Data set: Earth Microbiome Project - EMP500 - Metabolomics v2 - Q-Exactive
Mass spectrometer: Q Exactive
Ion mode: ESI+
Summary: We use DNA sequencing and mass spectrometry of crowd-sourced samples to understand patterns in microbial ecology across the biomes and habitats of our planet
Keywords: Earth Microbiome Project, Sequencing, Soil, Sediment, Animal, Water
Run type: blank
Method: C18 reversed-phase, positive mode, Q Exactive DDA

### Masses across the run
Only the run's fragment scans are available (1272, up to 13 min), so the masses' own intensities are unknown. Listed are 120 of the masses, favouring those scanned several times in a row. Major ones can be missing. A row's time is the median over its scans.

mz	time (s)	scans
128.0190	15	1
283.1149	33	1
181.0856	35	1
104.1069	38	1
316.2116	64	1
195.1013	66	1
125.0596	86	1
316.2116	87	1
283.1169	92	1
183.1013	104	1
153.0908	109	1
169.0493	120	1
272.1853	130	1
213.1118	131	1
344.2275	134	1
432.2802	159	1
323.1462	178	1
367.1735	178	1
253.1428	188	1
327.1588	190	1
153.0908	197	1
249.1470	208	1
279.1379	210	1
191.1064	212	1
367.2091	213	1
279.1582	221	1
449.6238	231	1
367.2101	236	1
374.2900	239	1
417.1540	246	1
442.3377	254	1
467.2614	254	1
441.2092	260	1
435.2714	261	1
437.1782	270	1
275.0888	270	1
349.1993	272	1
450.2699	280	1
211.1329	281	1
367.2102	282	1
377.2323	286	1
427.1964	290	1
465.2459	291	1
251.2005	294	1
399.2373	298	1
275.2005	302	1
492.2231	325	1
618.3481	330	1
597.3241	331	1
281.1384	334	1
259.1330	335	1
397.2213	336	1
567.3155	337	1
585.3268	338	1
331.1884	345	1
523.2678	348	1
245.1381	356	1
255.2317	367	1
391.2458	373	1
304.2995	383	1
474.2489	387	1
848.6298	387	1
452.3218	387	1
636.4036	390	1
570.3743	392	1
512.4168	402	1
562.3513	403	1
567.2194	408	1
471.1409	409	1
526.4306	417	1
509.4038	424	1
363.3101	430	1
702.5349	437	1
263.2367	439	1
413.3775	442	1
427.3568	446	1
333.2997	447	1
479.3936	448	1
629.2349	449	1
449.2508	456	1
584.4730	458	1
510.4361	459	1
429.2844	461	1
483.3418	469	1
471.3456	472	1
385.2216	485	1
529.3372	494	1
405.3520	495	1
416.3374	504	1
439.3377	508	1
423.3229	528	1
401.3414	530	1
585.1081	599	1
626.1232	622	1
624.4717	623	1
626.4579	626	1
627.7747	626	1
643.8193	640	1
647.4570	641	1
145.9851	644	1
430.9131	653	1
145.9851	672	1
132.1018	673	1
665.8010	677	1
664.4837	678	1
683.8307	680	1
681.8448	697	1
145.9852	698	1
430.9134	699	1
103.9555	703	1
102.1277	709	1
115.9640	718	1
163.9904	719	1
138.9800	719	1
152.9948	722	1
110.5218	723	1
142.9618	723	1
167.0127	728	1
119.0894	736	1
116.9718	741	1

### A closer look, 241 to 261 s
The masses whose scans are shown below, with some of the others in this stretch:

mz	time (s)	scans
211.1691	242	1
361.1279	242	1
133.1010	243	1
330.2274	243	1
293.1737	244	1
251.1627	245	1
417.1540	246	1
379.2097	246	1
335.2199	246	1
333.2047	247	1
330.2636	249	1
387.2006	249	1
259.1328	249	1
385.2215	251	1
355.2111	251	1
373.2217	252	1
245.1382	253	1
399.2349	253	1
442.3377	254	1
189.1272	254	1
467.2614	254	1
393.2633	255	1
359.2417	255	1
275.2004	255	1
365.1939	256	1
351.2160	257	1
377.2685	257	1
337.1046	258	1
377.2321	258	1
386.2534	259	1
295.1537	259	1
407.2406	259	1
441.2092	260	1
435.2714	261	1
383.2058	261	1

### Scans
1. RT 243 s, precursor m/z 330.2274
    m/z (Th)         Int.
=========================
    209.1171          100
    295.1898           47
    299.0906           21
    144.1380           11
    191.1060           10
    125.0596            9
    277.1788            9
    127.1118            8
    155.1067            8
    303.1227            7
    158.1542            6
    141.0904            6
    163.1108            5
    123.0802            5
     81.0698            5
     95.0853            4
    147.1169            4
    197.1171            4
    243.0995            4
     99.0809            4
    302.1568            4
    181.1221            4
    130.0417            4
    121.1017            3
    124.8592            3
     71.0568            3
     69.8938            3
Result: Ion C17H32NO5+, likely [M+NH4]+ of C17H28O5; structure open. Some main peaks are unassigned, so the spectrum may be mixed.

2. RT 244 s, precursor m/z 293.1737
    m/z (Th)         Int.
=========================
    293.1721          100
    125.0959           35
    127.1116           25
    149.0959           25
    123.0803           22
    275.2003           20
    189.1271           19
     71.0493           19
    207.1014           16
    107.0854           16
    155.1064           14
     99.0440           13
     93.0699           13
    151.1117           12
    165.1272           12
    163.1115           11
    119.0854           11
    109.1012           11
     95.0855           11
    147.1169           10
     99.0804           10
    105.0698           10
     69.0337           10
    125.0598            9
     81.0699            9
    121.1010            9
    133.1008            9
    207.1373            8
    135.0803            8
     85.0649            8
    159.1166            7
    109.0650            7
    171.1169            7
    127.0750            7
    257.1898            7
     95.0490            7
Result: Neutral losses: C6H10O4 to 147.1169. Ranked ion formulas (unconfirmed): C17H25O4+, score 0.81. Under C17H25O4+: assigned ions: 207.1373 C13H19O2+, 207.1014 C12H15O3+, 189.1271 C13H17O+, 171.1169 C13H15+, 165.1272 C11H17O+, 163.1115 C11H15O+, 159.1166 C12H15+, 155.1064 C9H15O2+, 151.1117 C10H15O+, 149.0959 C10H13O+, 147.1169 C11H15+, 135.0803 C9H11O+, 133.1008 C10H13+, 127.1116 C8H15O+, 127.0750 C7H11O2+, 125.0959 C8H13O+, 125.0598 C7H9O2+, 123.0803 C8H11O+, 121.1010 C9H13+, 119.0854 C9H11+, 109.1012 C8H13+, 109.0650 C7H9O+, 107.0854 C8H11+, 105.0698 C8H9+, 99.0804 C6H11O+, 99.0440 C5H7O2+, 95.0855 C7H11+, 95.0490 C6H7O+, 93.0699 C7H9+, 85.0649 C5H9O+, 81.0699 C6H9+, 71.0493 C4H7O+, 69.0337 C4H5O+.

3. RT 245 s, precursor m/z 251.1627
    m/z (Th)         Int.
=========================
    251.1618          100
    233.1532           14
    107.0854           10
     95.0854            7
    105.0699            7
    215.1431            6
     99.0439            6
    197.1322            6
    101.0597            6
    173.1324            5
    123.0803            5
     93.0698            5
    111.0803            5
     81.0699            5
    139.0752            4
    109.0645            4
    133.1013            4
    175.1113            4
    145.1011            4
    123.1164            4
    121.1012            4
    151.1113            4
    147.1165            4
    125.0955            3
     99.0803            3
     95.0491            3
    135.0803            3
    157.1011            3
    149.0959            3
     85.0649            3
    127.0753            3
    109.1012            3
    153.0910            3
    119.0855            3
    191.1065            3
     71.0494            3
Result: Neutral losses: H2O to 233.1532, 3 H2O to 197.1322. Fragments with one fitting formula: 173.1324 C13H17+, 153.0910 C9H13O2+, 151.1113 C10H15O+, 149.0959 C10H13O+, 147.1165 C11H15+, 145.1011 C11H13+, 135.0803 C9H11O+, 133.1013 C10H13+, 127.0753 C7H11O2+, 123.1164 C9H15+, 123.0803 C8H11O+, 121.1012 C9H13+, 119.0855 C9H11+, 111.0803 C7H11O+, 109.1012 C8H13+, 109.0645 C7H9O+, 107.0854 C8H11+, 105.0699 C8H9+, 101.0597 C5H9O2+, 99.0803 C6H11O+, 99.0439 C5H7O2+, 95.0854 C7H11+, 95.0491 C6H7O+, 93.0698 C7H9+, 85.0649 C5H9O+, 81.0699 C6H9+, 71.0494 C4H7O+.

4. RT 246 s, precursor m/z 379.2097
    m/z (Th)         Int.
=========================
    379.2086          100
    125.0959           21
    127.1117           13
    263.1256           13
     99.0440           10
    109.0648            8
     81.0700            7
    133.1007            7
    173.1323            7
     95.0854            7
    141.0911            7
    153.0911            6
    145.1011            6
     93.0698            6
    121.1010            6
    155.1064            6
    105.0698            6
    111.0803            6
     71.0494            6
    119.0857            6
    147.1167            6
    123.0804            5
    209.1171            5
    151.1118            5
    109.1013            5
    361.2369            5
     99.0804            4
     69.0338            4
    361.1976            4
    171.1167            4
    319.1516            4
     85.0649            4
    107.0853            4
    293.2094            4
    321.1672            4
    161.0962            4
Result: Tentative composition C19H32NaO6+. Another ion of the same compound would help confirm this. Estimated probability 0.51.
Peak formulas, by exact mass: 69.0338: C4H5O+; 71.0494: C4H7O+; 81.0700: C6H9+; 85.0649: C5H9O+; 93.0698: C7H9+; 95.0854: C7H11+; 99.0440: C5H7O2+; 99.0804: C6H11O+; 105.0698: C8H9+; 107.0853: C8H11+; 109.0648: C7H9O+; 109.1013: C8H13+; 111.0803: C7H11O+; 119.0857: C9H11+; 121.1010: C9H13+; 123.0804: C8H11O+; 125.0959: C8H13O+; 127.1117: C8H15O+; 133.1007: C10H13+; 141.0911: C8H13O2+; 145.1011: C11H13+; 147.1167: C11H15+; 151.1118: C10H15O+; 153.0911: C9H13O2+; 155.1064: C9H15O2+; 161.0962: C11H13O+; 171.1167: C13H15+; 173.1323: C13H17+; 209.1171: C12H17O3+; 263.1256: C13H20NaO4+; 293.2094: C16H30NaO3+ (C3H2O3 lost); 319.1516: C16H24NaO5+ (C3H8O lost); 321.1672: C16H26NaO5+ (C3H6O lost); 361.1976: C19H30NaO5+ (H2O lost); 379.2086: C19H32NaO6+ precursor

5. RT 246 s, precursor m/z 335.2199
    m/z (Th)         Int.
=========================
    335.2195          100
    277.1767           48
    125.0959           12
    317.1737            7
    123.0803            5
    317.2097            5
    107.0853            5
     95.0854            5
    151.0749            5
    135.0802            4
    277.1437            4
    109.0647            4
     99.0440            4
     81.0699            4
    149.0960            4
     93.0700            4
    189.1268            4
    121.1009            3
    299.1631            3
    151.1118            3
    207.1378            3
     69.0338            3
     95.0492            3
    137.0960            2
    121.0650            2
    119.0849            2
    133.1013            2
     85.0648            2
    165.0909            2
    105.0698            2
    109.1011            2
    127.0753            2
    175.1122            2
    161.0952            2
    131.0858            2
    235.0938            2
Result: Ion C18H32NaO4+, likely [M+Na]+ of C18H32O4; structure open. This scan alone may not settle the call. Estimated probability 0.87.
Peak formulas, by exact mass: 69.0338: C4H5O+; 81.0699: C6H9+; 85.0648: C5H9O+; 93.0700: C7H9+; 95.0492: C6H7O+; 95.0854: C7H11+; 99.0440: C5H7O2+; 105.0698: C8H9+; 107.0853: C8H11+; 109.0647: C7H9O+; 109.1011: C8H13+; 119.0849: C9H11+; 121.0650: C8H9O+; 121.1009: C9H13+; 123.0803: C8H11O+; 125.0959: C8H13O+; 127.0753: C7H11O2+; 131.0858: C10H11+; 133.1013: C10H13+; 135.0802: C9H11O+; 137.0960: C9H13O+; 149.0960: C10H13O+; 151.0749: C9H11O2+; 151.1118: C10H15O+; 161.0952: C11H13O+; 165.0909: C10H13O2+; 175.1122: C12H15O+; 207.1378: C13H19O2+; 235.0938: C11H16NaO4+; 277.1767: C15H26NaO3+ (C3H6O lost); 317.2097: C18H30NaO3+ (H2O lost); 335.2195: C18H32NaO4+ precursor

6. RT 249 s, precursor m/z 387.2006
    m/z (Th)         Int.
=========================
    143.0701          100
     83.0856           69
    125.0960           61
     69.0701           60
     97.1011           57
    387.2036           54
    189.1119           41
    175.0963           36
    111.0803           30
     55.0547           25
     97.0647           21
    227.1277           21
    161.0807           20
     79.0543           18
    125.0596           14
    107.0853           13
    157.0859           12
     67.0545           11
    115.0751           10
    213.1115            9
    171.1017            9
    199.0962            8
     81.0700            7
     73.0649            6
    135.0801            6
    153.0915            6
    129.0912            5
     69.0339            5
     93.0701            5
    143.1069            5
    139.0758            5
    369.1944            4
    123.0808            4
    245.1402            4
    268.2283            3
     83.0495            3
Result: Ranked ion formulas (unconfirmed): C19H31O8+, score 0.85. Under C19H31O8+: assigned product ions: 227.1277 C12H19O4+, 213.1115 C11H17O4+, 199.0962 C10H15O4+, 189.1119 C9H17O4+, 175.0963 C8H15O4+, 171.1017 C9H15O3+, 161.0807 C7H13O4+, 157.0859 C8H13O3+, 153.0915 C9H13O2+, 143.1069 C8H15O2+, 143.0701 C7H11O3+, 139.0758 C8H11O2+, 135.0801 C9H11O+, 129.0912 C7H13O2+, 125.0960 C8H13O+, 125.0596 C7H9O2+, 115.0751 C6H11O2+, 111.0803 C7H11O+, 107.0853 C8H11+, 97.1011 C7H13+, 97.0647 C6H9O+, 93.0701 C7H9+, 83.0856 C6H11+, 81.0700 C6H9+, 79.0543 C6H7+, 73.0649 C4H9O+, 69.0701 C5H9+, 69.0339 C4H5O+, 67.0545 C5H7+, 55.0547 C4H7+.

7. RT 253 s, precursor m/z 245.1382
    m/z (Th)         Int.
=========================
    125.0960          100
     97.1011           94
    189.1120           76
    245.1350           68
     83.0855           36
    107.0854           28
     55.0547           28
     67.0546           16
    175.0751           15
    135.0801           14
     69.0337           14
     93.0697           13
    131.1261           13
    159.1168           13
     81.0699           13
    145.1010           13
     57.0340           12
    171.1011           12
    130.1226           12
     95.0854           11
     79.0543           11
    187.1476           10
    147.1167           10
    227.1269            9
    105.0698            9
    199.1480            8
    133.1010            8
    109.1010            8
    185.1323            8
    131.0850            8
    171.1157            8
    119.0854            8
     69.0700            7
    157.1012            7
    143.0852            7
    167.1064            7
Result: Neutral losses: C6H10O5 to 83.0855. Fragments with one fitting formula: 171.1011 C9H15O3+, 125.0960 C8H13O+, 109.1010 C8H13+, 107.0854 C8H11+, 97.1011 C7H13+, 95.0854 C7H11+, 93.0697 C7H9+, 83.0855 C6H11+, 81.0699 C6H9+, 79.0543 C6H7+, 69.0700 C5H9+, 69.0337 C4H5O+, 67.0546 C5H7+, 57.0340 C3H5O+, 55.0547 C4H7+.

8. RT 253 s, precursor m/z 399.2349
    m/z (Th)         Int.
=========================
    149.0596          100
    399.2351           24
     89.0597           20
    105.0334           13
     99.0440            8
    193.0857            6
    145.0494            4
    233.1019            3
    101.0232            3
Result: Ion C19H36NaO7+, likely [M+Na]+ of C19H36O7; structure open. This scan alone may not settle the call. Estimated probability 0.73.
Peak formulas, by exact mass: 89.0597: C4H9O2+; 99.0440: C5H7O2+; 105.0334: C7H5O+; 145.0494: C6H9O4+; 149.0596: C9H9O2+; 193.0857: C11H13O3+; 399.2351: C19H36NaO7+ precursor

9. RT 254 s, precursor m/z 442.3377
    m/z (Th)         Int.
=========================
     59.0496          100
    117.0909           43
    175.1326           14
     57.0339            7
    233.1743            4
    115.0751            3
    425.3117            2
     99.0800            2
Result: [M+NH4]+ of C21H44O8, probably PPG (7), CC(O)COC(C)COC(C)COC(C)COC(C)COC(C)COC(C)CO. Estimated probability 0.86. Class: Organooxygen compounds.
Peak formulas, by exact mass: 57.0339: C3H5O+; 59.0496: C3H7O+; 117.0909: C6H13O2+; 175.1326: C9H19O3+
Structure candidates for C21H44O8 [M+NH4]+, most likely first: PPG (7), CC(O)COC(C)COC(C)COC(C)COC(C)COC(C)COC(C)CO, p=0.86; CC(O)COCC(C)OCC(C)OCC(C)OCC(C)OCC(C)OCC(C)O, p=0.03; something else, p=0.11

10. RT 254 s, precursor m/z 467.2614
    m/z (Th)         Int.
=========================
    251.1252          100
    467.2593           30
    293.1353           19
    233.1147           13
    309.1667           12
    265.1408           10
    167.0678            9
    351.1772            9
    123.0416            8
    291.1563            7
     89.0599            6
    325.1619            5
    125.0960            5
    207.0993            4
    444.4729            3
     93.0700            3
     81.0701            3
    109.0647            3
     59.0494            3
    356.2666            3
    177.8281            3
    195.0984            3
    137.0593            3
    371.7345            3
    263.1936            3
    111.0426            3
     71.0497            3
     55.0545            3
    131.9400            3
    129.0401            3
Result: Tentative composition C23H40NaO8+. Estimated probability 0.70.
Peak formulas, by exact mass: 89.0599: C4H9O2+; 123.0416: C5H8NaO2+; 125.0960: C8H13O+; 167.0678: C7H12NaO3+; 233.1147: C12H18NaO3+; 251.1252: C12H20NaO4+; 265.1408: C13H22NaO4+; 291.1563: C15H24NaO4+; 293.1353: C14H22NaO5+; 309.1667: C15H26NaO5+; 325.1619: C15H26NaO6+; 351.1772: C17H28NaO6+; 467.2593: C23H40NaO8+ precursor

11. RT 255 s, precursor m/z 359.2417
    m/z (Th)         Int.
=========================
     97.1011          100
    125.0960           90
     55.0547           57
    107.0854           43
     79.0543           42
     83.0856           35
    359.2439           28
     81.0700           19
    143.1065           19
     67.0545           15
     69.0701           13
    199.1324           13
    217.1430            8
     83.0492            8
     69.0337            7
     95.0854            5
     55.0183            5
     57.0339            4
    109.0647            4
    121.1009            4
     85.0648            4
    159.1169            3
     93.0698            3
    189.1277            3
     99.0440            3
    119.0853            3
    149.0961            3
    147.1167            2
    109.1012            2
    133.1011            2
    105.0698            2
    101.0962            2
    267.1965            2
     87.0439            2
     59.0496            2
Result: Tentative composition C19H35O6+. Another ion of the same compound would help confirm this. Estimated probability 0.83.
Peak formulas, by exact mass: 55.0183: C3H3O+; 55.0547: C4H7+; 57.0339: C3H5O+; 67.0545: C5H7+; 69.0337: C4H5O+; 69.0701: C5H9+; 79.0543: C6H7+; 81.0700: C6H9+; 83.0492: C5H7O+; 83.0856: C6H11+; 95.0854: C7H11+; 97.1011: C7H13+; 107.0854: C8H11+; 125.0960: C8H13O+; 143.1065: C8H15O2+; 199.1324: C11H19O3+; 217.1430: C11H21O4+; 359.2439: C19H35O6+ precursor

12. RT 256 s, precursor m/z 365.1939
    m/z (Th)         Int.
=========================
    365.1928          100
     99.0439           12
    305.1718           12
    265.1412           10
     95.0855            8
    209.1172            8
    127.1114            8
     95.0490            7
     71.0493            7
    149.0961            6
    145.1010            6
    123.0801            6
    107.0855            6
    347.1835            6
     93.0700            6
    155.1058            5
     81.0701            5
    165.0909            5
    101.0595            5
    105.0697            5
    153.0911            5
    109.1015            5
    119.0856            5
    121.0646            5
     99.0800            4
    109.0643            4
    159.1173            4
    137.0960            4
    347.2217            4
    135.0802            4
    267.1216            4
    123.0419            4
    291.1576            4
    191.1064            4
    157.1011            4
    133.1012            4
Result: Tentative composition C18H30NaO6+. Another ion of the same compound would help confirm this. Estimated probability 0.70.
Peak formulas, by exact mass: 71.0493: C4H7O+; 81.0701: C6H9+; 93.0700: C7H9+; 95.0490: C6H7O+; 95.0855: C7H11+; 99.0439: C5H7O2+; 99.0800: C6H11O+; 101.0595: C5H9O2+; 105.0697: C8H9+; 107.0855: C8H11+; 109.0643: C7H9O+; 109.1015: C8H13+; 119.0856: C9H11+; 121.0646: C8H9O+; 123.0419: C5H8NaO2+; 123.0801: C8H11O+; 127.1114: C8H15O+; 133.1012: C10H13+; 135.0802: C9H11O+; 137.0960: C9H13O+; 145.1010: C11H13+; 149.0961: C10H13O+; 153.0911: C9H13O2+; 155.1058: C9H15O2+; 157.1011: C12H13+; 159.1173: C12H15+; 165.0909: C10H13O2+; 191.1064: C12H15O2+; 209.1172: C12H17O3+; 265.1412: C13H22NaO4+; 267.1216: C14H19O5+; 305.1718: C16H26NaO4+ (C2H4O2 lost); 347.1835: C18H28NaO5+ (H2O lost); 365.1928: C18H30NaO6+ precursor

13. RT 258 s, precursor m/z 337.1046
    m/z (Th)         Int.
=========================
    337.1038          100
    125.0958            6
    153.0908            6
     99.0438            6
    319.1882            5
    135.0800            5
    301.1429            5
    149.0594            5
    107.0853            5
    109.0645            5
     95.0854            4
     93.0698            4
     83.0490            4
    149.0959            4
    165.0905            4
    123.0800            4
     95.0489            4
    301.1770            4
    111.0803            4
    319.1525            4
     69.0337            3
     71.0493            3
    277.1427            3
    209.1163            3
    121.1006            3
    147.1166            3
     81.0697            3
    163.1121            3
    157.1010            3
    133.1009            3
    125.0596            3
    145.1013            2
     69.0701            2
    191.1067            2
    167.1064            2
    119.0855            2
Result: Tentative composition C15H22KO6+. Estimated probability 0.56.
Peak formulas, by exact mass: 69.0337: C4H5O+; 69.0701: C5H9+; 71.0493: C4H7O+; 81.0697: C6H9+; 83.0490: C5H7O+; 93.0698: C7H9+; 95.0489: C6H7O+; 95.0854: C7H11+; 99.0438: C5H7O2+; 107.0853: C8H11+; 109.0645: C7H9O+; 111.0803: C7H11O+; 119.0855: C9H11+; 121.1006: C9H13+; 123.0800: C8H11O+; 125.0596: C7H9O2+; 125.0958: C8H13O+; 133.1009: C10H13+; 135.0800: C9H11O+; 145.1013: C11H13+; 147.1166: C11H15+; 149.0594: C9H9O2+; 149.0959: C10H13O+; 153.0908: C9H13O2+; 157.1010: C12H13+; 163.1121: C11H15O+; 165.0905: C10H13O2+; 167.1064: C10H15O2+; 191.1067: C12H15O2+; 209.1163: C12H17O3+; 337.1038: C15H22KO6+ precursor

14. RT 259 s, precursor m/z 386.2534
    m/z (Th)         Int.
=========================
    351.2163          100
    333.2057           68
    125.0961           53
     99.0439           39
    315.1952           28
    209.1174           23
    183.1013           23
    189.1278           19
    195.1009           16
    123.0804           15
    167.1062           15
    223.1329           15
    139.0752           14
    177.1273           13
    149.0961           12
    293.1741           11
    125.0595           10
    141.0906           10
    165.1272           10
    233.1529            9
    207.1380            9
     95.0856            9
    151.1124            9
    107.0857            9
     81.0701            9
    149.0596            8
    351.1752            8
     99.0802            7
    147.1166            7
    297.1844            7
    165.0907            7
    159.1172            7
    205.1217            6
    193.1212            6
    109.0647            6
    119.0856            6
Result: Tentative composition C20H36NO6+. Estimated probability 0.85.
Peak formulas, by exact mass: 81.0701: C6H9+; 95.0856: C7H11+; 99.0439: C5H7O2+; 99.0802: C6H11O+; 107.0857: C8H11+; 109.0647: C7H9O+; 119.0856: C9H11+; 123.0804: C8H11O+; 125.0595: C7H9O2+; 125.0961: C8H13O+; 139.0752: C8H11O2+; 141.0906: C8H13O2+; 147.1166: C11H15+; 149.0596: C9H9O2+; 149.0961: C10H13O+; 151.1124: C10H15O+; 159.1172: C12H15+; 165.0907: C10H13O2+; 165.1272: C11H17O+; 167.1062: C10H15O2+; 177.1273: C12H17O+; 183.1013: C10H15O3+; 189.1278: C13H17O+; 195.1009: C11H15O3+; 205.1217: C13H17O2+; 207.1380: C13H19O2+; 209.1174: C12H17O3+; 223.1329: C13H19O3+; 293.1741: C17H25O4+; 297.1844: C20H25O2+; 315.1952: C20H27O3+; 333.2057: C20H29O4+ (2 H2O + NH3 lost); 351.2163: C20H31O5+ (H2O + NH3 lost)

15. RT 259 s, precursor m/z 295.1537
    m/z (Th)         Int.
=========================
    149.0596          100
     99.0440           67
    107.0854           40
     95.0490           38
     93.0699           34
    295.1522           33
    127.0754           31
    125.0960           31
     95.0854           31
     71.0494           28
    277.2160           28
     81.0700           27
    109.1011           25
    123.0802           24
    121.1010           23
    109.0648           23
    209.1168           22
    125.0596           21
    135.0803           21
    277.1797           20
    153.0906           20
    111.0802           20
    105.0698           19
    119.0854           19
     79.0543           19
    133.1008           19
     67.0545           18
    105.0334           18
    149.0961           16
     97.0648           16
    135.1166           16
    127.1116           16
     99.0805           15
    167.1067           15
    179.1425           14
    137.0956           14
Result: Ion C16H23O5+, likely [M+H]+ of C16H22O5; structure open. Estimated probability 0.77.
Peak formulas, by exact mass: 67.0545: C5H7+; 71.0494: C4H7O+; 79.0543: C6H7+; 81.0700: C6H9+; 93.0699: C7H9+; 95.0490: C6H7O+; 95.0854: C7H11+; 97.0648: C6H9O+; 99.0440: C5H7O2+; 99.0805: C6H11O+; 105.0334: C7H5O+; 105.0698: C8H9+; 107.0854: C8H11+; 109.0648: C7H9O+; 109.1011: C8H13+; 111.0802: C7H11O+; 119.0854: C9H11+; 121.1010: C9H13+; 123.0802: C8H11O+; 125.0596: C7H9O2+; 125.0960: C8H13O+; 127.0754: C7H11O2+; 127.1116: C8H15O+; 133.1008: C10H13+; 135.0803: C9H11O+; 135.1166: C10H15+; 137.0956: C9H13O+; 149.0596: C9H9O2+; 149.0961: C10H13O+; 153.0906: C9H13O2+; 167.1067: C10H15O2+; 179.1425: C12H19O+; 209.1168: C12H17O3+ (C4H6O2 lost); 295.1522: C16H23O5+ precursor
Structure candidates for C16H22O5 [M+H]+, most likely first: 2-[2-(2-prop-2-enoxyethoxy)ethoxy]ethyl benzoate, C=CCOCCOCCOCCOC(=O)c1ccccc1, p=0.11; something else, p=0.89

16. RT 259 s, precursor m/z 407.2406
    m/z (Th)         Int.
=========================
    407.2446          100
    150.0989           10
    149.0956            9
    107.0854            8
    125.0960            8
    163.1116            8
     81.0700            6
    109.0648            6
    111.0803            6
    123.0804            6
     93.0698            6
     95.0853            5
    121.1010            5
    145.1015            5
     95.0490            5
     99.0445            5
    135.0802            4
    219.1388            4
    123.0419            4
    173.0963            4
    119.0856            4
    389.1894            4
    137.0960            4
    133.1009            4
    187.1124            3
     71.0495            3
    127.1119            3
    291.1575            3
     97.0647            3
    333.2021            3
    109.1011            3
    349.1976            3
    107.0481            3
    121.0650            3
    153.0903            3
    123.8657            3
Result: Fragments with one fitting formula: 163.1116 C11H15O+, 149.0956 C10H13O+, 145.1015 C11H13+, 137.0960 C9H13O+, 135.0802 C9H11O+, 133.1009 C10H13+, 127.1119 C8H15O+, 125.0960 C8H13O+, 123.0804 C8H11O+, 121.1010 C9H13+, 121.0650 C8H9O+, 119.0856 C9H11+, 111.0803 C7H11O+, 109.1011 C8H13+, 109.0648 C7H9O+, 107.0854 C8H11+, 99.0445 C5H7O2+, 97.0647 C6H9O+, 95.0853 C7H11+, 95.0490 C6H7O+, 93.0698 C7H9+, 81.0700 C6H9+, 71.0495 C4H7O+.

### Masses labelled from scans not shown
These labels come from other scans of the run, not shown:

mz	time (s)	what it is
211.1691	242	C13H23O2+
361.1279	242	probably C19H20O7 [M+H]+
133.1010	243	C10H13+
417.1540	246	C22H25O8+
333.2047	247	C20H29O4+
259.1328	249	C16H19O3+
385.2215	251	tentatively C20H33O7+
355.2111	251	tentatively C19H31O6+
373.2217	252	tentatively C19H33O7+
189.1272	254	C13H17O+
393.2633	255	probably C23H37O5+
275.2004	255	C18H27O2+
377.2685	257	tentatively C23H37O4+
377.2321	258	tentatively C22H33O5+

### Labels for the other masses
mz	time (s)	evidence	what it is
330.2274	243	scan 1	probably C17H28O5 [M+NH4]+ (the spectrum may be mixed)
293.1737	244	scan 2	unlabelled
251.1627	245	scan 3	unlabelled
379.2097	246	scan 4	tentatively C19H32NaO6+
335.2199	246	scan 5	probably C18H32O4 [M+Na]+
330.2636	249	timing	probably [M+NH4]+ of the molecule that gives 335.2199 (C18H32O4)
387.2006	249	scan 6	unlabelled
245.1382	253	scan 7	unlabelled
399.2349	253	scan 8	probably C19H36O7 [M+Na]+
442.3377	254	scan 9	likely PPG (7), C21H44O8 [M+NH4]+, usually a lab contaminant
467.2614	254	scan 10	tentatively C23H40NaO8+
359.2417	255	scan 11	tentatively C19H35O6+
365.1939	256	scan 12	tentatively C18H30NaO6+
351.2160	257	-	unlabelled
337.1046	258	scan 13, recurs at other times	tentatively C15H22KO6+ (perhaps background, or a peak's tail)
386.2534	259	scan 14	tentatively C20H36NO6+
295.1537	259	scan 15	probably C16H22O5 [M+H]+
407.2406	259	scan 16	unlabelled
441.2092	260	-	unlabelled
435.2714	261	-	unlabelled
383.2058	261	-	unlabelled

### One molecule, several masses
- At 246 s, 2 masses probably come from one molecule, C18H32O4: 335.2199 [M+Na]+ and 330.2636 [M+NH4]+.